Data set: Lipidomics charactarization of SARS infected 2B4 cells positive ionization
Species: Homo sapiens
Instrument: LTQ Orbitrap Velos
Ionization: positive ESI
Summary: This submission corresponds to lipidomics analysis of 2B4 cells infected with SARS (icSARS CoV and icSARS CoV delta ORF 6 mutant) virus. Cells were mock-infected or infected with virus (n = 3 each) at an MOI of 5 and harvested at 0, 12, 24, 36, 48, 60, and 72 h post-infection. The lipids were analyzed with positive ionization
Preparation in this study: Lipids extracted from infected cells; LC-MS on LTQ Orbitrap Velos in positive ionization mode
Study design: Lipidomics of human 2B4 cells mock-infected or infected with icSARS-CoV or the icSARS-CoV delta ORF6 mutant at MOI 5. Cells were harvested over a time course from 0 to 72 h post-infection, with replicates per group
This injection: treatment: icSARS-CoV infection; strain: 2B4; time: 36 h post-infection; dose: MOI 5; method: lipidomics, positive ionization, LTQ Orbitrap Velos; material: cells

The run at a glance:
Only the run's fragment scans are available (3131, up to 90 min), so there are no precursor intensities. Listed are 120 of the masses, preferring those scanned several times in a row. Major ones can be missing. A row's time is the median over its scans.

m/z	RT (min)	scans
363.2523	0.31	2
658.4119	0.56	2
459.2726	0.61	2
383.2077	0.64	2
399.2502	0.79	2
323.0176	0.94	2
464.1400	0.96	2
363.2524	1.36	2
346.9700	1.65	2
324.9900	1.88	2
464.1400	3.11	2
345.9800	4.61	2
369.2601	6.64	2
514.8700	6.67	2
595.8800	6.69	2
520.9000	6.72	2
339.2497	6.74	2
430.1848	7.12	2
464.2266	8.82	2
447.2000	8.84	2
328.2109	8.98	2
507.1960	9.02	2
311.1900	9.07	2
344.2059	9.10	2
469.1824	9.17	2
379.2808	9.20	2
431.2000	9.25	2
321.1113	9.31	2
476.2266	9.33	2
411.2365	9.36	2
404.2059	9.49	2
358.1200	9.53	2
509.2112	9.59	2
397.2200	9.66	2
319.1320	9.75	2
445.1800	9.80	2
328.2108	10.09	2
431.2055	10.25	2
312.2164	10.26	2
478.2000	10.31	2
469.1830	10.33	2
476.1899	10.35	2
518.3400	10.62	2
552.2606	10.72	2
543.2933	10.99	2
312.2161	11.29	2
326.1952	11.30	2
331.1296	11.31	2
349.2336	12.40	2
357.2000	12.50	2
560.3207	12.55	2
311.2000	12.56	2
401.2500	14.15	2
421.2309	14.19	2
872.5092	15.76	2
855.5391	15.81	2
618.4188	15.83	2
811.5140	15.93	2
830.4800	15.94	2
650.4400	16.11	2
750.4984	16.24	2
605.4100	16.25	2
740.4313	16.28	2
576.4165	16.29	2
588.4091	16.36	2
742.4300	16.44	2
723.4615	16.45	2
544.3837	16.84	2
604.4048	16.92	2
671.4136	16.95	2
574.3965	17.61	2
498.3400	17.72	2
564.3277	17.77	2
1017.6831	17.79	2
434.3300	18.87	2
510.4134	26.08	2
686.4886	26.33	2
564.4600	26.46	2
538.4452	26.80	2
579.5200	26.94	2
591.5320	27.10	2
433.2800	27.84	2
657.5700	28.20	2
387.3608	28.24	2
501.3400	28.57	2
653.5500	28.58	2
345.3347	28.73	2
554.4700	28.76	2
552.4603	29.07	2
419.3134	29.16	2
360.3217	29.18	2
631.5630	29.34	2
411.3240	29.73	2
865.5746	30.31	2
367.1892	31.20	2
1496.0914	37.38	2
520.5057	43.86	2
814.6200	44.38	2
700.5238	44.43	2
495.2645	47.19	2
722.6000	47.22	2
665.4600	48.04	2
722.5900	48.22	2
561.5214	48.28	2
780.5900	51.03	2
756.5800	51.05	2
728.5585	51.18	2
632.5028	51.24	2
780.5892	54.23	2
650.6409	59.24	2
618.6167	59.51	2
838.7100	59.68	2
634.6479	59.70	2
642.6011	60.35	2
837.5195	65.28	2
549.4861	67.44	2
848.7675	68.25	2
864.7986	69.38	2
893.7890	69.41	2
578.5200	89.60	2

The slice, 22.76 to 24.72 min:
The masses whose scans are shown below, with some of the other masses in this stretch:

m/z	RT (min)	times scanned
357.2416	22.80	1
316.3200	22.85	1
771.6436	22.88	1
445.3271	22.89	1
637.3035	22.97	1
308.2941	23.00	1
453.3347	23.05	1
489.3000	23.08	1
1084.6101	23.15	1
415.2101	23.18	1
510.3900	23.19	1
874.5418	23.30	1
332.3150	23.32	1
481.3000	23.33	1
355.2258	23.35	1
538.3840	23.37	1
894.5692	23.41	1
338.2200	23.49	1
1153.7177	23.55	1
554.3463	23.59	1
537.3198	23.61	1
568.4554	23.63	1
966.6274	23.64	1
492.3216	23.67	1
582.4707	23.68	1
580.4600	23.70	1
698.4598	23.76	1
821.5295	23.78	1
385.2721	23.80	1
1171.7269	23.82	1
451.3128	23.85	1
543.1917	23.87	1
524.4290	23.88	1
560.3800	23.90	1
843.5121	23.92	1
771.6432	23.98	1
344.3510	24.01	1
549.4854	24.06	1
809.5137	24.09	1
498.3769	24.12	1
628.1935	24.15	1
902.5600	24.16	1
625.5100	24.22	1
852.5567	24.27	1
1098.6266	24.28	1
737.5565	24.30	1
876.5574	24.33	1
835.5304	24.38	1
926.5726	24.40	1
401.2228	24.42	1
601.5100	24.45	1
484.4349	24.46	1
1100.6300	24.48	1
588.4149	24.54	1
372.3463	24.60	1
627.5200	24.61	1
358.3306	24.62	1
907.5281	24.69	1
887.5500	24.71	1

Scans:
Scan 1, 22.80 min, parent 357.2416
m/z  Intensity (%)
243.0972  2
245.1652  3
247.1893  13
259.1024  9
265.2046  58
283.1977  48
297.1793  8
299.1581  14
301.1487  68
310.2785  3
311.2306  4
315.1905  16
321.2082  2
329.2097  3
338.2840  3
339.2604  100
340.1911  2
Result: Composition C23H33O3+; not identified further. This scan alone may not settle the call. Some main peaks are unassigned, so the spectrum may be mixed.

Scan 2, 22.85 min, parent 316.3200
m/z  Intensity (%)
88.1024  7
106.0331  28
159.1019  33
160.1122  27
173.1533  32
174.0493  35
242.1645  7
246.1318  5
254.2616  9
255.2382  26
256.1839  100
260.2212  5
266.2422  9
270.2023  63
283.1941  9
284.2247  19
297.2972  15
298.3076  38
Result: Ion formula probably C19H42NO2+.

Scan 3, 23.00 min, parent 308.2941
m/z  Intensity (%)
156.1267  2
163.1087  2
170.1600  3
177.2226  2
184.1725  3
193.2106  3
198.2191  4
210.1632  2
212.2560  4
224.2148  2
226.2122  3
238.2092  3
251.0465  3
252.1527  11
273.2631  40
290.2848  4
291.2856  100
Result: Composition C20H38NO+; not identified further. This scan alone may not settle the call. Some main peaks are unassigned, so the spectrum may be mixed.

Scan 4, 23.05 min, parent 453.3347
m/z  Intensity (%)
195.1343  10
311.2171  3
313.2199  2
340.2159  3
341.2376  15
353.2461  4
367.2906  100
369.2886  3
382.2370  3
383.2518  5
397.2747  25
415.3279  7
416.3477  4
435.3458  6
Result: Ion formula probably C30H45O3+. This scan alone may not settle the call. Some main peaks are unassigned, so the spectrum may be mixed.

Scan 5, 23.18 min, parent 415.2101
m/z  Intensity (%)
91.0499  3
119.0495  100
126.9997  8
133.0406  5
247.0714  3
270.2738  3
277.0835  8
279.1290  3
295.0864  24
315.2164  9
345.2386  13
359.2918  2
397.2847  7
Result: Ion formula probably C24H31O6+. (p = 0.81).
Candidates for C24H30O6 [M+H]+, with the chance of each: Cc1cccc(C(=O)OOC(C)(C)CCC(C)(C)OOC(=O)c2cccc(C)c2)c1: 17%; none of these: 83%
Peaks: 119.0495: C8H7O+

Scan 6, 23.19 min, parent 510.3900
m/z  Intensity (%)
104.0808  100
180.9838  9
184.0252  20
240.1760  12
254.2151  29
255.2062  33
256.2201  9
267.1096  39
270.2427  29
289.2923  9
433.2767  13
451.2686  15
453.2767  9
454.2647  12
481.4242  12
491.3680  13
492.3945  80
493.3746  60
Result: Composition C26H57NO6P+; not identified further. This scan alone may not settle the call.

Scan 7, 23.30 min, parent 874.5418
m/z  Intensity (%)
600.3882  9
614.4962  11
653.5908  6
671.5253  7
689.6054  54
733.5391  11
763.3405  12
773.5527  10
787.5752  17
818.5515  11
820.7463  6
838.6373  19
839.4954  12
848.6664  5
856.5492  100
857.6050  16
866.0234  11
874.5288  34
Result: Ion formula probably C45H81NO13P+. Another ion of the same compound would help confirm this.

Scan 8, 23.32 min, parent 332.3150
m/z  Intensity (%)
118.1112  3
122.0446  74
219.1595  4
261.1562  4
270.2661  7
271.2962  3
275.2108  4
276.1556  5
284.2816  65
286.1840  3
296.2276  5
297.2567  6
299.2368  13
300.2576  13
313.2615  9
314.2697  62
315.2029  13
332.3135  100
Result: Ion formula probably C19H42NO3+. This scan alone may not settle the call. Some main peaks are unassigned, so the spectrum may be mixed.

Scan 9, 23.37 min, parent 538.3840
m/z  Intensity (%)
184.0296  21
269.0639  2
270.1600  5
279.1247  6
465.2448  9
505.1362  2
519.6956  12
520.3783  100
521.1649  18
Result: Composition C27H57NO7P+; not identified further. This scan alone may not settle the call.

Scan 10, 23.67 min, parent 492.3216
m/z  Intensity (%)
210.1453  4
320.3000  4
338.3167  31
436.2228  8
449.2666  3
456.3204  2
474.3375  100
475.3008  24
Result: Ion formula probably C28H47NO4P+. Another ion of the same compound would help confirm this. Some main peaks are unassigned, so the spectrum may be mixed.

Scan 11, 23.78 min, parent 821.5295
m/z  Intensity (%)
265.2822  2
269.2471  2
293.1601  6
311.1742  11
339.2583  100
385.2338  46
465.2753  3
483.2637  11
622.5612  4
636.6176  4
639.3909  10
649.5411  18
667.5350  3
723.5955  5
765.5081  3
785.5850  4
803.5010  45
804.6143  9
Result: Ion formula probably C46H78O10P+. This scan alone may not settle the call. Some main peaks are unassigned, so the spectrum may be mixed.

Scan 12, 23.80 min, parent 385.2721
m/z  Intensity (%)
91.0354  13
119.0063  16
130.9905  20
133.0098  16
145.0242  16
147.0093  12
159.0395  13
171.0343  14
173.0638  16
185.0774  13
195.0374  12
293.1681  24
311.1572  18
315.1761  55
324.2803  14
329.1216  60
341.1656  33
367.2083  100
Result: Composition C25H37O3+; not identified further. This scan alone may not settle the call. Some main peaks are unassigned, so the spectrum may be mixed.

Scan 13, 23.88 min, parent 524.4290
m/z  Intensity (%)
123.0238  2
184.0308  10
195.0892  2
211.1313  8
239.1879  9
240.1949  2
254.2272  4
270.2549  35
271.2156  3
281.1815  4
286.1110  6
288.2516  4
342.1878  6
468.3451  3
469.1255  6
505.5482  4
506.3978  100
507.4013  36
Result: Ion formula probably C31H58NO5+. (p = 0.61).
Peaks: 506.3978: C31H54O5+•; 288.2516: C16H34NO3+

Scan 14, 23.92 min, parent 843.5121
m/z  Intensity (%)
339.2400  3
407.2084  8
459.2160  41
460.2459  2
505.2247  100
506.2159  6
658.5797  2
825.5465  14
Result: Composition C46H77NaO10P+; not identified further. This scan alone may not settle the call.

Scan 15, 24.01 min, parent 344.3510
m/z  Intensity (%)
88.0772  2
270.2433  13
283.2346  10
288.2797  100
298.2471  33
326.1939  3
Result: Ion formula probably C21H46NO2+. This scan alone may not settle the call. Some main peaks are unassigned, so the spectrum may be mixed.

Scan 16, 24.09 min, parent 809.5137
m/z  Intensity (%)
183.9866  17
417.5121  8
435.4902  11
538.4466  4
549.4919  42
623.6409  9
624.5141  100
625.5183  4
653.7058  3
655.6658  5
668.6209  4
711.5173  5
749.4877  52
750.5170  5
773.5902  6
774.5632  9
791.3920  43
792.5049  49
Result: Ion formula probably C41H78O13P+. This scan alone may not settle the call.

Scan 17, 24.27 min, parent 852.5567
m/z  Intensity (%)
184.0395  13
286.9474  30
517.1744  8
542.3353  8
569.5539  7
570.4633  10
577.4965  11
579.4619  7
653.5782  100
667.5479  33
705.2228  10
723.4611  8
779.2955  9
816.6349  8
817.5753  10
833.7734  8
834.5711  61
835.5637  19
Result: Ion formula probably C43H83NO13P+. This scan alone may not settle the call.

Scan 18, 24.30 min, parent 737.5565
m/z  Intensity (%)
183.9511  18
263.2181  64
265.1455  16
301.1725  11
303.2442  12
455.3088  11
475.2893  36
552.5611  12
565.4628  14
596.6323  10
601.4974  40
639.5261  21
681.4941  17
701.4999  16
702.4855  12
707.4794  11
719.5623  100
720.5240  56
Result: Ion formula probably C42H78N2O6P+. This scan alone may not settle the call.

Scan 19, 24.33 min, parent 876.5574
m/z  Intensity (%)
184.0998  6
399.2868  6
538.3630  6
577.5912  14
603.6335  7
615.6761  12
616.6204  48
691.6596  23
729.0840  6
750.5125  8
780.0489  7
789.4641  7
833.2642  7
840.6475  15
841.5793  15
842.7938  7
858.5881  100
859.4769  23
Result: Ion formula probably C45H83NO13P+. Another ion of the same compound would help confirm this. Some main peaks are unassigned, so the spectrum may be mixed.

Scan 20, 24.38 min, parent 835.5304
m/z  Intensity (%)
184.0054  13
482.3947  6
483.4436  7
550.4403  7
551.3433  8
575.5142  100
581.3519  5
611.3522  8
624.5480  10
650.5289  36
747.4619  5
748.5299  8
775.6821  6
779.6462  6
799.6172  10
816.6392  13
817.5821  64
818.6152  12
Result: Ion formula probably C43H80O13P+. This scan alone may not settle the call. (p = 0.72).
Peaks: 747.4619: C42H68O9P+; 624.5480: C42H72O3+•; 611.3522: C29H56O11P+; 575.5142: C34H72O4P+

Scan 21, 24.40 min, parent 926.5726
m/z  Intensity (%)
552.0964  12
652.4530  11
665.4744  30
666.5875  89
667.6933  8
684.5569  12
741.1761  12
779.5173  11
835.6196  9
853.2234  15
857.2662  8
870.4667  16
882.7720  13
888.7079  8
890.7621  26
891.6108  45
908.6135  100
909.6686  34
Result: Ion formula probably C49H85NO13P+. Some main peaks are unassigned, so the spectrum may be mixed.

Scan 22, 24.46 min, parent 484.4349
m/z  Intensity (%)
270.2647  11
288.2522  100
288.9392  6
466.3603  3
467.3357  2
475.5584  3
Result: Ion formula probably C29H58NO4+. (p = 0.52).
Peaks: 288.2522: C16H34NO3+

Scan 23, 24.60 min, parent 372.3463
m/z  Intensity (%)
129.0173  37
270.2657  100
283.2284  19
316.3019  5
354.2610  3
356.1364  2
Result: Ion formula probably C22H46NO3+. This scan alone may not settle the call. Some main peaks are unassigned, so the spectrum may be mixed.

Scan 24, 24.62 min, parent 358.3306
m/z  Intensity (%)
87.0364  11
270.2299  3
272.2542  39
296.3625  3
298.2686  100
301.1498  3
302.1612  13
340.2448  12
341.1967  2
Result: Ion formula probably C21H44NO3+. This scan alone may not settle the call. Some main peaks are unassigned, so the spectrum may be mixed.

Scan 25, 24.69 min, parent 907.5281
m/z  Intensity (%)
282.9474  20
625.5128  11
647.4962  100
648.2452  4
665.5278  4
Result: C47H81NaO13P+; most likely C47H81O13P as [M+Na]+. No structure assigned. This scan alone may not settle the call. (p = 0.76).
Peaks: 647.4962: C34H73NaO7P+; 282.9474: C6H4O11P+

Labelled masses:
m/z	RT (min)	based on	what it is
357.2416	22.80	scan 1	probably C23H33O3+ (the spectrum may be mixed)
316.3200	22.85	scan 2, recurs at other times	tentatively C19H42NO2+ (perhaps background, or a peak's tail)
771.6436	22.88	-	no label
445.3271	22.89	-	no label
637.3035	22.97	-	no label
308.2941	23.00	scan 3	probably C20H38NO+ (the spectrum may be mixed)
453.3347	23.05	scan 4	tentatively C30H45O3+ (the spectrum may be mixed)
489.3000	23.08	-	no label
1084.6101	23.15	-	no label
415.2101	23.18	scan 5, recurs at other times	tentatively C24H31O6+ (perhaps background, or a peak's tail)
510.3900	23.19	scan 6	probably C26H57NO6P+
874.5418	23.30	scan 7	tentatively C45H81NO13P+
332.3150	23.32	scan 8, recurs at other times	tentatively C19H42NO3+ (the spectrum may be mixed) (perhaps background, or a peak's tail)
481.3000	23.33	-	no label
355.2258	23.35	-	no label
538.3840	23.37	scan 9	probably C27H57NO7P+
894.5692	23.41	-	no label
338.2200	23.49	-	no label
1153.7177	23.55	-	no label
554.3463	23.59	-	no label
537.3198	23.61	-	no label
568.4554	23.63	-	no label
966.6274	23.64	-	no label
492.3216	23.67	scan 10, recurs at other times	tentatively C28H47NO4P+ (the spectrum may be mixed) (perhaps background, or a peak's tail)
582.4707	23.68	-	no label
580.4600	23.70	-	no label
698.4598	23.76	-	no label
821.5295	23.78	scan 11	tentatively C46H78O10P+ (the spectrum may be mixed)
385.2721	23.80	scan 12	probably C25H37O3+ (the spectrum may be mixed)
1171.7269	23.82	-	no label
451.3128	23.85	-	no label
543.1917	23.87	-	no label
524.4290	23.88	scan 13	tentatively C31H58NO5+
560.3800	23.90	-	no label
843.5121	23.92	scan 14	probably C46H77NaO10P+
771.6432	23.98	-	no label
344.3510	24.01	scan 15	tentatively C21H46NO2+ (the spectrum may be mixed)
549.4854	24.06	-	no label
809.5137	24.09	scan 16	tentatively C41H78O13P+
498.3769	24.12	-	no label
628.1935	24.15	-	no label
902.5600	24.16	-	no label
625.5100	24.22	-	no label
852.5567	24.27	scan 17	tentatively C43H83NO13P+
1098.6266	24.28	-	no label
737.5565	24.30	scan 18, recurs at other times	tentatively C42H78N2O6P+ (perhaps background, or a peak's tail)
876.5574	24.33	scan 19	tentatively C45H83NO13P+ (the spectrum may be mixed)
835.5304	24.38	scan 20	tentatively C43H80O13P+
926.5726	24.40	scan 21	tentatively C49H85NO13P+ (the spectrum may be mixed)
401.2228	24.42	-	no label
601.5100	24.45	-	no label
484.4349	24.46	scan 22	tentatively C29H58NO4+
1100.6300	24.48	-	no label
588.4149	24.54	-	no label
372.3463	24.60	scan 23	tentatively C22H46NO3+ (the spectrum may be mixed)
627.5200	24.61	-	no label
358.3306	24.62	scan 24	tentatively C21H44NO3+ (the spectrum may be mixed)
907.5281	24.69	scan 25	probably C47H81O13P [M+Na]+
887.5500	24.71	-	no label